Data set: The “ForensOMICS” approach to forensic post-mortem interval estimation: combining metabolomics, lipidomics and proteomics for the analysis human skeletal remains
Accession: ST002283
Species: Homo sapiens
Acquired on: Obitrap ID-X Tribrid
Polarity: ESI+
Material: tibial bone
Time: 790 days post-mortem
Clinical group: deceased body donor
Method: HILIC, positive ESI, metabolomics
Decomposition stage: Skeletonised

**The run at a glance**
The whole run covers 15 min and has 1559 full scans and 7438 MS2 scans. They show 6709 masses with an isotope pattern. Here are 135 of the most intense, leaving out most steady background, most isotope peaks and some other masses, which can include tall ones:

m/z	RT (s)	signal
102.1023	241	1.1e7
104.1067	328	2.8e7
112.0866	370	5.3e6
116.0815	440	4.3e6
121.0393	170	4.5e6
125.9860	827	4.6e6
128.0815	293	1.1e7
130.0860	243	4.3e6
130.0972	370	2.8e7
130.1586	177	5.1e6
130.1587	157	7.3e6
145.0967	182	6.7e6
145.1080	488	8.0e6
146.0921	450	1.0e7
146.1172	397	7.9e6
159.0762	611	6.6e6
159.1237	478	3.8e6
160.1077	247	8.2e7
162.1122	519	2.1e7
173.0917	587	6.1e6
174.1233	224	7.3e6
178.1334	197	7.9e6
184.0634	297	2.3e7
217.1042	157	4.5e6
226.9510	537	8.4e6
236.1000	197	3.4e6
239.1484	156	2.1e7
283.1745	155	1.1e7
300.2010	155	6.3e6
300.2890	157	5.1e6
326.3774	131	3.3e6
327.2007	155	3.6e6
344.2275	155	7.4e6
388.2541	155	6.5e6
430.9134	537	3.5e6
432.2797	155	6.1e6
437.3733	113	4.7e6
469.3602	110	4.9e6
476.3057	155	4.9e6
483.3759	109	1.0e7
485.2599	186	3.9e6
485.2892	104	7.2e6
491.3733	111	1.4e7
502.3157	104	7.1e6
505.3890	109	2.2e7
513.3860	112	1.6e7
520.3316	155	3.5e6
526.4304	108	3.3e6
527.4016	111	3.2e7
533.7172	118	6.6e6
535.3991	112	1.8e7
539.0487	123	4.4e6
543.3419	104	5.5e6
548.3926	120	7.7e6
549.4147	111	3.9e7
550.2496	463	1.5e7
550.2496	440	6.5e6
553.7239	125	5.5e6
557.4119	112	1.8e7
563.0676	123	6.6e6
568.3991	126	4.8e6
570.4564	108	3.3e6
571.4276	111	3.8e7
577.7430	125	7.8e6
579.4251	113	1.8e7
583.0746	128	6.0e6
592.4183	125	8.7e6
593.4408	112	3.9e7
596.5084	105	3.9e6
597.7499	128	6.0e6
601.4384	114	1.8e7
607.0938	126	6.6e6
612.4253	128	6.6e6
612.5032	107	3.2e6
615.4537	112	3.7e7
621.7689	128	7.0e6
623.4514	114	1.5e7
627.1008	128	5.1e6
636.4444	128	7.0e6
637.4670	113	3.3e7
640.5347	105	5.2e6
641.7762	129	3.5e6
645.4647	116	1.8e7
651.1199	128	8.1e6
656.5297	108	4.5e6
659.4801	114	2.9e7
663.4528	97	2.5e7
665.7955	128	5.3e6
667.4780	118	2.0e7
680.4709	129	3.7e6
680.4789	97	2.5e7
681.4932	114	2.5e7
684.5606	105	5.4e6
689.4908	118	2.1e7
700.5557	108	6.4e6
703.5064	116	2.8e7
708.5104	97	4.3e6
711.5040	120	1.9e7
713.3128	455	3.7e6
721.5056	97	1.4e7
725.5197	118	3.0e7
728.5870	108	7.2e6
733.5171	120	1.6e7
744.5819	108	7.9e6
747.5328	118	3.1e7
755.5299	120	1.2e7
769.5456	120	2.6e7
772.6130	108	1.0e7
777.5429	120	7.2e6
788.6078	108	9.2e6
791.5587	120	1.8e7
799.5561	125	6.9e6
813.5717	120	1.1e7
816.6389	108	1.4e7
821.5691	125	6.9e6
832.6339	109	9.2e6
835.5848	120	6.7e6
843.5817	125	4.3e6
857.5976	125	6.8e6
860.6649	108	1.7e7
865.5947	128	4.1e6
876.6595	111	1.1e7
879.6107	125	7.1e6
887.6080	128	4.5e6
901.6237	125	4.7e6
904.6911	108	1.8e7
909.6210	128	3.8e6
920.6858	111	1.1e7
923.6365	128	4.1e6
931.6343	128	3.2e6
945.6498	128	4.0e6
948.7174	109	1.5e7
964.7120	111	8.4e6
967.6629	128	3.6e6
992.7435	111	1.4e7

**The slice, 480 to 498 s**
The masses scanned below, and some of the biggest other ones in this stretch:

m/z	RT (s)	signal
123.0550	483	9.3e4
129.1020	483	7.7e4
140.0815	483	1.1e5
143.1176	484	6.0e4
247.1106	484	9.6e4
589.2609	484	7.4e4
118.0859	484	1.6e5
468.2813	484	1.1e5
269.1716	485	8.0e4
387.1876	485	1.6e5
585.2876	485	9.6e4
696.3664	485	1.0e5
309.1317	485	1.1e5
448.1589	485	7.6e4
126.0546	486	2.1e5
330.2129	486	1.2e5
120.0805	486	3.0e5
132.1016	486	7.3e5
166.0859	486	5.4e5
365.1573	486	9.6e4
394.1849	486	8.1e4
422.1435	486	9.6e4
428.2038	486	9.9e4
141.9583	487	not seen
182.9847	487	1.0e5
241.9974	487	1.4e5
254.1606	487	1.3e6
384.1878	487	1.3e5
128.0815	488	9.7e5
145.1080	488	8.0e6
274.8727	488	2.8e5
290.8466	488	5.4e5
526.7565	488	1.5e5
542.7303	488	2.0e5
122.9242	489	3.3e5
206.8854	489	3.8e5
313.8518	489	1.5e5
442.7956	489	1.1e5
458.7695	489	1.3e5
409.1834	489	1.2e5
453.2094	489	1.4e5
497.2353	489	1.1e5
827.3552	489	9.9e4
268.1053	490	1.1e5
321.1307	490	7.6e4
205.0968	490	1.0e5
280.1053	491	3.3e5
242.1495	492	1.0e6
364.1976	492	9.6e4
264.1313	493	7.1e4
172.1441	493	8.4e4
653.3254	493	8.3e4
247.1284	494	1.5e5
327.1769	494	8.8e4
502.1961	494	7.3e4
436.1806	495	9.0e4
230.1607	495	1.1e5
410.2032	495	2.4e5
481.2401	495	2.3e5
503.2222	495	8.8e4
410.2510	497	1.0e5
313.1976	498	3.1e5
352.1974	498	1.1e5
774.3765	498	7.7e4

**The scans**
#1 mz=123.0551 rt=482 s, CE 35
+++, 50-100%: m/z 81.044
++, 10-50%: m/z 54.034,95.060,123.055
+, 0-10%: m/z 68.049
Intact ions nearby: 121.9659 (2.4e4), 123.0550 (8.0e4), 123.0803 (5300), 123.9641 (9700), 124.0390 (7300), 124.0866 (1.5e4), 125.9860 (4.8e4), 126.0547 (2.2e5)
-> Likely imidazole propionate, O=C(O)CCc1c[nH]cn1 (C6H8N2O2, [M+H-H2O]+). Confidence 0.81. Likely class: Azoles.
Peaks:
- 54.034: C3H4N+ loss of C3H3NO
- 68.049: C4H6N+ loss of C2HNO
- 81.044: C4H5N2+ loss of C2H2O
- 95.060: C5H7N2+ loss of CO
- 123.055: C6H7N2O+ (precursor)
Structure candidates for C6H8N2O2 [M+H-H2O]+, most likely first:
- imidazole propionate, O=C(O)CCc1c[nH]cn1 81%
- not listed 19%

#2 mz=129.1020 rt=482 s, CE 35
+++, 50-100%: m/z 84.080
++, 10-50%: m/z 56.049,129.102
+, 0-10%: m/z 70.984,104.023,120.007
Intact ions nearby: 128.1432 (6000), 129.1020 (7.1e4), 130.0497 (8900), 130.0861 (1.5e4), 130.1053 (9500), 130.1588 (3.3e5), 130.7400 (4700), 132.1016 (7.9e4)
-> C6H13N2O+; most likely C6H12N2O as [M+H]+. No structure assigned. Confidence 0.90. Likely class: Carboxylic acids and derivatives.
Peaks:
- 56.049: C3H6N+ loss of C3H7NO
- 84.080: C5H10N+ loss of CH3NO
- 129.102: C6H13N2O+ (precursor)
Structure candidates for C6H12N2O [M+H]+, most likely first:
- NC1CCCCNC1=O 38%
- not listed 62%

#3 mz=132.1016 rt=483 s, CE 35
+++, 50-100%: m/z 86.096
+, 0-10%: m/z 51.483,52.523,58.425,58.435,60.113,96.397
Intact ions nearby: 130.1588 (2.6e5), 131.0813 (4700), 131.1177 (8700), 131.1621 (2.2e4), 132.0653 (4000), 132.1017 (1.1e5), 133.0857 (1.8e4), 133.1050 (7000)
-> C6H14NO2+; most likely C6H13NO2 as [M+H]+. No structure assigned. Confidence 0.78. Likely class: Carboxylic acids and derivatives. A better scan would help confirm this.
Peaks:
- 86.096: C5H12N+ loss of CH2O2
Structure candidates for C6H13NO2 [M+H]+, most likely first:
- Leucine, CC(C)CC(N)C(=O)O 33%
- Isoleucine, CCC(C)C(N)C(=O)O 5%
- not listed 62%

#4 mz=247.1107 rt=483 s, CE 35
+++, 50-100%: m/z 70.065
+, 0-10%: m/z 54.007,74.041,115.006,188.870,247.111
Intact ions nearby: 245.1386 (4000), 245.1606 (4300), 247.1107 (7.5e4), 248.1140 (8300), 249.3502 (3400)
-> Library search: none. Tentative formulas, best first: C10H19N2O3S+ 0.38.

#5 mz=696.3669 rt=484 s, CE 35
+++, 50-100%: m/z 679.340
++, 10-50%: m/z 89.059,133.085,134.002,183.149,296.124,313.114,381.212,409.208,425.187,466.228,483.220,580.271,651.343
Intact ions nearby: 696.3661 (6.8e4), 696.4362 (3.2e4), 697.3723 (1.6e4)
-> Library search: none. No confident formula. Mass differences fit NH3 to 679.340.

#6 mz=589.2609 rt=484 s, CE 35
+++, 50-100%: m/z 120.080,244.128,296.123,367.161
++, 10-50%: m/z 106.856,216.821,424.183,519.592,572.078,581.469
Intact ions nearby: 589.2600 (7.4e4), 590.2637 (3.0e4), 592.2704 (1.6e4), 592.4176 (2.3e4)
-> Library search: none. No confident formula.

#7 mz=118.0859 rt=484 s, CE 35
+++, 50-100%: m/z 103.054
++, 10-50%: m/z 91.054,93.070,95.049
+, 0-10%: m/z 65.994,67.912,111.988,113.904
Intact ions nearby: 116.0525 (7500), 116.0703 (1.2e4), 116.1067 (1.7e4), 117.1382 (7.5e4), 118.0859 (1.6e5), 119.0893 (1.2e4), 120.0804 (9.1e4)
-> Ion formula C5H12NO2+; adduct and structure open. Some main peaks are unassigned, so the spectrum may be mixed.

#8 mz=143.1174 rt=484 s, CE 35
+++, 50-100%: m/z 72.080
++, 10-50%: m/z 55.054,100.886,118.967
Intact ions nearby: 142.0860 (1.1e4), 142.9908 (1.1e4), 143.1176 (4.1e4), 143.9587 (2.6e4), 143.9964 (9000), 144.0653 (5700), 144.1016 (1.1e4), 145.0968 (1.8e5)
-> C7H15N2O+; most likely C7H14N2O as [M+H]+. No structure assigned. Confidence 0.84.
Peaks:
- 55.054: C4H7+ loss of C3H8N2O
- 72.080: C4H10N+ loss of C3H5NO
Structure candidates for C7H14N2O [M+H]+, most likely first:
- 2-amino-1-pyrrolidin-1-ylpropan-1-one, CC(N)C(=O)N1CCCC1 8%
- 1-ethyl-3-(2-methylcyclopropyl)urea, CCNC(=O)NC1CC1C 5%
- not listed 87%

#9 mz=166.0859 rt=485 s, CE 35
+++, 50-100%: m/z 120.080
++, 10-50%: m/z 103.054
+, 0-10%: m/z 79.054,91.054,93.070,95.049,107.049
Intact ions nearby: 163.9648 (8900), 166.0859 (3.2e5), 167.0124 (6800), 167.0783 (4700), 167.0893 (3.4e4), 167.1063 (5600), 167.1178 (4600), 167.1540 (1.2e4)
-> [M+H]+ of Phenylalanine (C9H11NO2); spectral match. NC(Cc1ccccc1)C(=O)O. Class: Organic acids and derivatives / Carboxylic acids and derivatives.
Peaks:
- 79.054: C6H7+ loss of C3H5NO2
- 91.054: C7H7+ loss of C2H5NO2
- 93.070: C7H9+ loss of C2H3NO2
- 95.049: C6H7O+ loss of C3H5NO
- 103.054: C8H7+ loss of CH5NO2
- 107.049: C7H7O+ loss of C2H5NO
- 120.080: C8H10N+ loss of CH2O2

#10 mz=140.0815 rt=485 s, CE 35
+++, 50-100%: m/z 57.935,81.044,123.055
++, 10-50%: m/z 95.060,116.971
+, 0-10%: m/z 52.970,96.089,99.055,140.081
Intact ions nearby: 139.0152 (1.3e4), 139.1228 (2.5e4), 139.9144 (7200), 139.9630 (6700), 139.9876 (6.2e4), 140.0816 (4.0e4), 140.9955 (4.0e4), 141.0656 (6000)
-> C6H10N3O+; most likely C6H9N3O as [M+H]+. No structure assigned. Confidence 0.98.
Peaks:
- 81.044: C4H5N2+ loss of C2H5NO
- 95.060: C5H7N2+ loss of CH3NO
- 99.055: C4H7N2O+ loss of C2H3N
- 123.055: C6H7N2O+ loss of NH3
- 140.081: C6H10N3O+ (precursor)
Structure candidates for C6H9N3O [M+H]+, most likely first:
- 3-(1H-imidazol-5-yl)propanamide, NC(=O)CCc1cnc[nH]1 10%
- not listed 90%

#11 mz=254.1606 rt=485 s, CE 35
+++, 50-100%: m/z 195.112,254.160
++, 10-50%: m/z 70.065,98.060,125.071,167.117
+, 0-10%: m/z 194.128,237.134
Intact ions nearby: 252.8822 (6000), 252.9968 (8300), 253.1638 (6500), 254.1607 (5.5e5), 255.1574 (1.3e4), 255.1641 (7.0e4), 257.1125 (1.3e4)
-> [M+H]+ of C11H19N5O2; a weak lead is Verpacamide A, NC(N)=NCCCC1NC(=O)C2CCCN2C1=O or something close to it. Confidence 0.60. Likely class: Carboxylic acids and derivatives.
Peaks:
- 70.065: C4H8N+ loss of C7H12N4O2
- 98.060: C5H8NO+ loss of C6H12N4O
- 125.071: C6H9N2O+ loss of C5H11N3O
- 167.117: C9H15N2O+ loss of C2H5N3O
- 194.128: C10H16N3O+ loss of CH4N2O
- 195.112: C10H15N2O2+ loss of CH5N3
- 237.134: C11H17N4O2+ loss of NH3
- 254.160: C11H20N5O2+ (precursor)

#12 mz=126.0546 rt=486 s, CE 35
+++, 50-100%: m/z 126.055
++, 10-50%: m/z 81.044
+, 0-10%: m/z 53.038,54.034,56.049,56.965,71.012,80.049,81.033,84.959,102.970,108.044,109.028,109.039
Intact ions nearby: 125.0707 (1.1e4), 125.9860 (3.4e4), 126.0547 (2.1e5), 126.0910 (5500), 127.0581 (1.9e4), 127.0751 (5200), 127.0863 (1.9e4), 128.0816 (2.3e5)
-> C6H8NO2+; most likely C6H7NO2 as [M+H]+. No structure assigned. Confidence 0.93.
Peaks:
- 53.038: C4H5+ loss of C2H3NO2
- 54.034: C3H4N+ loss of C3H4O2
- 56.049: C3H6N+ loss of C3H2O2
- 71.012: C3H3O2+ loss of C3H5N
- 80.049: C5H6N+ loss of CH2O2
- 81.033: C5H5O+ loss of CH3NO
- 108.044: C6H6NO+ loss of H2O
- 109.028: C6H5O2+ loss of NH3
- 126.055: C6H8NO2+ (precursor)
Structure candidates for C6H7NO2 [M+H]+, most likely first:
- 2-methyl-4H-1,4-oxazepin-5-one, CC1=CNC(=O)C=CO1 8%
- Cc1c[nH]c(=O)cc1O 7%
- 2H-oxazocin-6-ol, Oc1ccc[nH]occ1 4%
- 4-hydroxy-2-methyl-3H-pyridin-6-one, CC1=NC(=O)C=C(O)C1 4%
- not listed 77%

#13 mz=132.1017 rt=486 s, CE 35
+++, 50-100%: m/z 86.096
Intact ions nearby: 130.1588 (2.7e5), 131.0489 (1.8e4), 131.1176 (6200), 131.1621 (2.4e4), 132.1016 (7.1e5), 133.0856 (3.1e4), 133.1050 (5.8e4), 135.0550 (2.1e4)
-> [M+H]+ of C6H13NO2; a weak lead is Isoleucine, CCC(C)C(N)C(=O)O or something close to it. Confidence 0.53. Likely class: Carboxylic acids and derivatives.
Peaks:
- 86.096: C5H12N+ loss of CH2O2

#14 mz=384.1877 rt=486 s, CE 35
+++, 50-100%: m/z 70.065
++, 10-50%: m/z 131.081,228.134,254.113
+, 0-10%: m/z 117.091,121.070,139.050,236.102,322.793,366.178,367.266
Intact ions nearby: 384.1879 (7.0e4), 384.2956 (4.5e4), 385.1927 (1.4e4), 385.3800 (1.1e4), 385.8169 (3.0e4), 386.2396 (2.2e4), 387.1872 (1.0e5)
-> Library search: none. No confident formula.

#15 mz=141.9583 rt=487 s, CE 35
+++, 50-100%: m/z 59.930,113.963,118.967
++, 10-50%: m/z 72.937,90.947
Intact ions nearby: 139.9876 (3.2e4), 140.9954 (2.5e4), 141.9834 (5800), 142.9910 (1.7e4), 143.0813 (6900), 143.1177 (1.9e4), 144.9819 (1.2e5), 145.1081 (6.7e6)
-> Likely inorganic or metal-containing ion. Confidence 0.65.

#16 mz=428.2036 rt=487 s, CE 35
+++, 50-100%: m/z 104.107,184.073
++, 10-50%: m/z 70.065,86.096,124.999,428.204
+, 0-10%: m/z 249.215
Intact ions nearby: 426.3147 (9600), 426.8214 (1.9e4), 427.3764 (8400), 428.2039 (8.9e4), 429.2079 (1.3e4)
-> Likely the lipid LPC 9:1;O2 (C17H34NO9P, [M+H]+). Confidence 0.77.
Peaks:
- 70.065: C4H8N+
- 86.096: C5H12N+
- 104.107: C5H14NO+
- 124.999: C2H6O4P+
- 184.073: C5H15NO4P+
- 428.204: C17H35NO9P+ (precursor)

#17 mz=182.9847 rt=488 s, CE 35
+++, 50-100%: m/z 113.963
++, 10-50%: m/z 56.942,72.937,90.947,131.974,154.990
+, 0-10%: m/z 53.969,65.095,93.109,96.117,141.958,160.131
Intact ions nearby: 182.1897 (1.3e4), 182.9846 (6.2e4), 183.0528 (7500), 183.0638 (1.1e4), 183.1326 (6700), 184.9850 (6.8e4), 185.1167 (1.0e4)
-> Likely inorganic or metal-containing ion. Confidence 0.80.

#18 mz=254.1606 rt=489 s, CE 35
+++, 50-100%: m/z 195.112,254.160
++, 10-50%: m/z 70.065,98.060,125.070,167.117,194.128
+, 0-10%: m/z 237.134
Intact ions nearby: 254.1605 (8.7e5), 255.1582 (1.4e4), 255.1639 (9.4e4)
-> [M+H]+ of C11H19N5O2; a weak lead is Verpacamide A, NC(N)=NCCCC1NC(=O)C2CCCN2C1=O or something close to it. Confidence 0.60. Likely class: Carboxylic acids and derivatives.
Peaks:
- 70.065: C4H8N+ loss of C7H12N4O2
- 98.060: C5H8NO+ loss of C6H12N4O
- 125.070: C6H9N2O+ loss of C5H11N3O
- 167.117: C9H15N2O+ loss of C2H5N3O
- 194.128: C10H16N3O+ loss of CH4N2O
- 195.112: C10H15N2O2+ loss of CH5N3
- 254.160: C11H20N5O2+ (precursor)

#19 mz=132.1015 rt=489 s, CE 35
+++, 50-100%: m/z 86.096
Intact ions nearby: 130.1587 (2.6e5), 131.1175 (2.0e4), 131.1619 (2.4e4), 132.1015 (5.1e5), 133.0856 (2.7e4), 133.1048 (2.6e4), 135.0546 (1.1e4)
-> [M+H]+ of C6H13NO2; a weak lead is Isoleucine, CCC(C)C(N)C(=O)O or something close to it. Confidence 0.53. Likely class: Carboxylic acids and derivatives.
Peaks:
- 86.096: C5H12N+ loss of CH2O2

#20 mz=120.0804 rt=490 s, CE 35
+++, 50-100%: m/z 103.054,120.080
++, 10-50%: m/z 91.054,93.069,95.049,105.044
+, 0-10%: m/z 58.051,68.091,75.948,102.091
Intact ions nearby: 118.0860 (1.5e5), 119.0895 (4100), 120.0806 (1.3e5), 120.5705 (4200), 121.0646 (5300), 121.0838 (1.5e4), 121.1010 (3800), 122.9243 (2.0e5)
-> Elutes with scan 9, which has this ion among its fragments, so it may be a piece formed before the scan. Without that clue: Ion formula C8H10N+; adduct and structure open. May be an in-source fragment. Confidence 1.00.
Peaks:
- 91.054: C7H7+ loss of CH3N
- 93.069: C7H9+ loss of HCN
- 103.054: C8H7+ loss of NH3
- 120.080: C8H10N+ (precursor)

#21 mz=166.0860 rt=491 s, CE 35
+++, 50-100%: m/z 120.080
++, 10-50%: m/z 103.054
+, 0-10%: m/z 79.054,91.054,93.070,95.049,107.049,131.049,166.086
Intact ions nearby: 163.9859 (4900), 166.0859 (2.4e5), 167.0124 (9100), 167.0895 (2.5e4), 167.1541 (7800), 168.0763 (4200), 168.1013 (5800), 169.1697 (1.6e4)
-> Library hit: Phenylalanine; C9H11NO2; [M+H]+; NC(Cc1ccccc1)C(=O)O. (Organic acids and derivatives / Carboxylic acids and derivatives).
Peaks:
- 79.054: C6H7+ loss of C3H5NO2
- 91.054: C7H7+ loss of C2H5NO2
- 93.070: C7H9+ loss of C2H3NO2
- 95.049: C6H7O+ loss of C3H5NO
- 103.054: C8H7+ loss of CH5NO2
- 107.049: C7H7O+ loss of C2H5NO
- 120.080: C8H10N+ loss of CH2O2
- 166.086: C9H12NO2+ (precursor)

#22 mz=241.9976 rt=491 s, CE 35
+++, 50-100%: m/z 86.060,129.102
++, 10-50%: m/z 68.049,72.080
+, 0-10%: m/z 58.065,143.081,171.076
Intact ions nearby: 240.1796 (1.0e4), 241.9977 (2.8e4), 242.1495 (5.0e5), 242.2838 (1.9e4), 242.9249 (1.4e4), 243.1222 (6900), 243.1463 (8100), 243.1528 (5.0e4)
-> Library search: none. No confident formula. The spectrum may be mixed.

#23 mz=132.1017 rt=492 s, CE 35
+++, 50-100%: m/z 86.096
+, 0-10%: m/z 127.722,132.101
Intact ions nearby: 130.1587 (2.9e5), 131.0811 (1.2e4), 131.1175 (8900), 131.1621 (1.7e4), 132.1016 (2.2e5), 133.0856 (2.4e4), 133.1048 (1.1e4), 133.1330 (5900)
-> C6H14NO2+; most likely C6H13NO2 as [M+H]+. No structure assigned. Confidence 0.73. Likely class: Carboxylic acids and derivatives. A better scan would help confirm this.
Peaks:
- 86.096: C5H12N+ loss of CH2O2
- 132.101: C6H14NO2+ (precursor)
Structure candidates for C6H13NO2 [M+H]+, most likely first:
- Leucine, CC(C)CC(N)C(=O)O 24%
- Isoleucine, CCC(C)C(N)C(=O)O 4%
- not listed 72%

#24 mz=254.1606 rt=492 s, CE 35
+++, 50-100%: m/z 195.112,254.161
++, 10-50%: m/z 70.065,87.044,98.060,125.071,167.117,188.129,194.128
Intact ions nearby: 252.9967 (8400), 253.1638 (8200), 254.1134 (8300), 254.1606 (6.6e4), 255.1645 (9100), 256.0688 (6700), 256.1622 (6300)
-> [M+H]+ of C11H19N5O2; a weak lead is Verpacamide A, NC(N)=NCCCC1NC(=O)C2CCCN2C1=O or something close to it. Confidence 0.65. Likely class: Carboxylic acids and derivatives.
Peaks:
- 70.065: C4H8N+ loss of C7H12N4O2
- 87.044: C4H7O2+ loss of C7H13N5
- 98.060: C5H8NO+ loss of C6H12N4O
- 125.071: C6H9N2O+ loss of C5H11N3O
- 167.117: C9H15N2O+ loss of C2H5N3O
- 194.128: C10H16N3O+ loss of CH4N2O
- 195.112: C10H15N2O2+ loss of CH5N3
- 254.161: C11H20N5O2+ (precursor)

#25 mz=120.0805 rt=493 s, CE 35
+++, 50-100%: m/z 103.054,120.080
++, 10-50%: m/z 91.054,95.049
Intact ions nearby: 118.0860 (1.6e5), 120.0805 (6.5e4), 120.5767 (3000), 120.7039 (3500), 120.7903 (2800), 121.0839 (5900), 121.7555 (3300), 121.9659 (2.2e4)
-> Elutes with scan 9, which has this ion among its fragments, so it may be a piece broken off in the ion source. From this scan alone: Ion formula C8H10N+; adduct and structure open. May be an in-source fragment. Confidence 1.00.
Peaks:
- 91.054: C7H7+ loss of CH3N
- 103.054: C8H7+ loss of NH3
- 120.080: C8H10N+ (precursor)

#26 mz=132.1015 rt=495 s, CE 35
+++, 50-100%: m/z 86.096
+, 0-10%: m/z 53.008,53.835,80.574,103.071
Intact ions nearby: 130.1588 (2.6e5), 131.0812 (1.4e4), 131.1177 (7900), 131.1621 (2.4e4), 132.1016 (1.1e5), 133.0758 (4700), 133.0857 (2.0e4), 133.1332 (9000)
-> C6H14NO2+; most likely C6H13NO2 as [M+H]+. No structure assigned. Confidence 0.85. Likely class: Carboxylic acids and derivatives.
Peaks:
- 86.096: C5H12N+ loss of CH2O2

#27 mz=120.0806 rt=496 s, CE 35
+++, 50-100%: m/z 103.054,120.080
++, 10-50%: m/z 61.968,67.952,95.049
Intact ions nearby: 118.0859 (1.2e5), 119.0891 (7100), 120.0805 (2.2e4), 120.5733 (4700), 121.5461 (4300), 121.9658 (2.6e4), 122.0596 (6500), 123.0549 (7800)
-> Appears at about the same time as scan 9, whose fragments include this mass, so it may be a piece formed before the scan. From this scan alone: Ion formula C8H10N+; adduct and structure open. May be an in-source fragment.

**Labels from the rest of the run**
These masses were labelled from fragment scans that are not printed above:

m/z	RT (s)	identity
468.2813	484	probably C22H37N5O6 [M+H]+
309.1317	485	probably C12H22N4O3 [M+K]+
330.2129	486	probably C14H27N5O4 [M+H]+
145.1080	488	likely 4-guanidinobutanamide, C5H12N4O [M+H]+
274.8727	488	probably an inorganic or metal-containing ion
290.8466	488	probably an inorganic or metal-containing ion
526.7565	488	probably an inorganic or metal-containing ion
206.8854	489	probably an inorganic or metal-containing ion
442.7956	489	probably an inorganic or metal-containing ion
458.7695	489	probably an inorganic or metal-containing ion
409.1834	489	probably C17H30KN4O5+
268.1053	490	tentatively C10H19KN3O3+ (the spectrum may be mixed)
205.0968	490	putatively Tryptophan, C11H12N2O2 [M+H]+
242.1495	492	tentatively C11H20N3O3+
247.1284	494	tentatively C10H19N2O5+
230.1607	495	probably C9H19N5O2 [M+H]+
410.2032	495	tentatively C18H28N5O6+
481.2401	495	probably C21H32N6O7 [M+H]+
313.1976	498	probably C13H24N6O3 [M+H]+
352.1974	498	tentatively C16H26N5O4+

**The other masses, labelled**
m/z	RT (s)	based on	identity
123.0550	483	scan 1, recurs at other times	likely imidazole propionate, C6H8N2O2 [M+H-H2O]+ (perhaps background, or a peak's tail)
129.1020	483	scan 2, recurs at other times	probably C6H12N2O [M+H]+ (perhaps background, or a peak's tail)
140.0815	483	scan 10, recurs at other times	probably C6H9N3O [M+H]+ (perhaps background, or a peak's tail)
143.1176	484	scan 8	probably C7H14N2O [M+H]+
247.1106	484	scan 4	unknown
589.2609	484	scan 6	unknown
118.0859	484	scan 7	probably C5H12NO2+ (the spectrum may be mixed)
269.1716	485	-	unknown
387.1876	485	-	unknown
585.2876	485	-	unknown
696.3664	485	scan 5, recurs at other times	unknown (perhaps background, or a peak's tail)
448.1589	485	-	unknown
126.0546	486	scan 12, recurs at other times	probably C6H7NO2 [M+H]+ (perhaps background, or a peak's tail)
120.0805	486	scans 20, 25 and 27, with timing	C8H10N+, probably an in-source fragment of the molecule that gives 166.0859 (putatively Phenylalanine)
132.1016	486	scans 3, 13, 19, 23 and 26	tentatively Isoleucine or an isomer, C6H13NO2 [M+H]+
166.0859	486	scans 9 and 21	putatively Phenylalanine, C9H11NO2 [M+H]+
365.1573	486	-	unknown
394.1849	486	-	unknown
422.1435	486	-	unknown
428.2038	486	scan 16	likely LPC 9:1;O2, C17H34NO9P [M+H]+
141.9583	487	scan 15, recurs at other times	probably an inorganic or metal-containing ion (not in the survey scan, so doubtful) (perhaps background, or a peak's tail)
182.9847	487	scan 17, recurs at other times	probably an inorganic or metal-containing ion (perhaps background, or a peak's tail)
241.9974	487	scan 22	unknown
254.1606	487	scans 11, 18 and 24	tentatively Verpacamide A or an isomer, C11H19N5O2 [M+H]+
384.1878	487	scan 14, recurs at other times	unknown (perhaps background, or a peak's tail)
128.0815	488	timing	probably [M+H-NH3]+ of the molecule that gives 145.1080 (likely 4-guanidinobutanamide)
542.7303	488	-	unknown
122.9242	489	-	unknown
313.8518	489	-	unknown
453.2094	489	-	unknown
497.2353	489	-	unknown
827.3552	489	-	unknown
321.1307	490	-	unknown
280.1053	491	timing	probably [M+K]+ of the molecule that gives 242.1495 (tentatively C11H19N3O3)
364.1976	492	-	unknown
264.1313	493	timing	probably [M+Na]+ of the molecule that gives 242.1495 (tentatively C11H19N3O3)
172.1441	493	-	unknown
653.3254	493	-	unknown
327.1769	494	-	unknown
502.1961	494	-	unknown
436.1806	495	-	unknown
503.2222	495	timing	probably [M+Na]+ of the molecule that gives 481.2401 (C21H32N6O7)
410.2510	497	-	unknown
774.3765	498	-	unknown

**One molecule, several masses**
- At 486 s, 2 masses probably come from one molecule, putatively Phenylalanine (C9H11NO2): 166.0859 [M+H]+ and 120.0805 fragment.
- At 488 s, 2 masses probably come from one molecule, likely 4-guanidinobutanamide (C5H12N4O): 145.1080 [M+H]+ and 128.0815 [M+H-NH3]+.
- At 492 s, 3 masses probably come from one molecule, C11H19N3O3: 242.1495 [M+H]+, 264.1313 [M+Na]+ and 280.1053 [M+K]+.
- At 495 s, 2 masses probably come from one molecule, C21H32N6O7: 481.2401 [M+H]+ and 503.2222 [M+Na]+.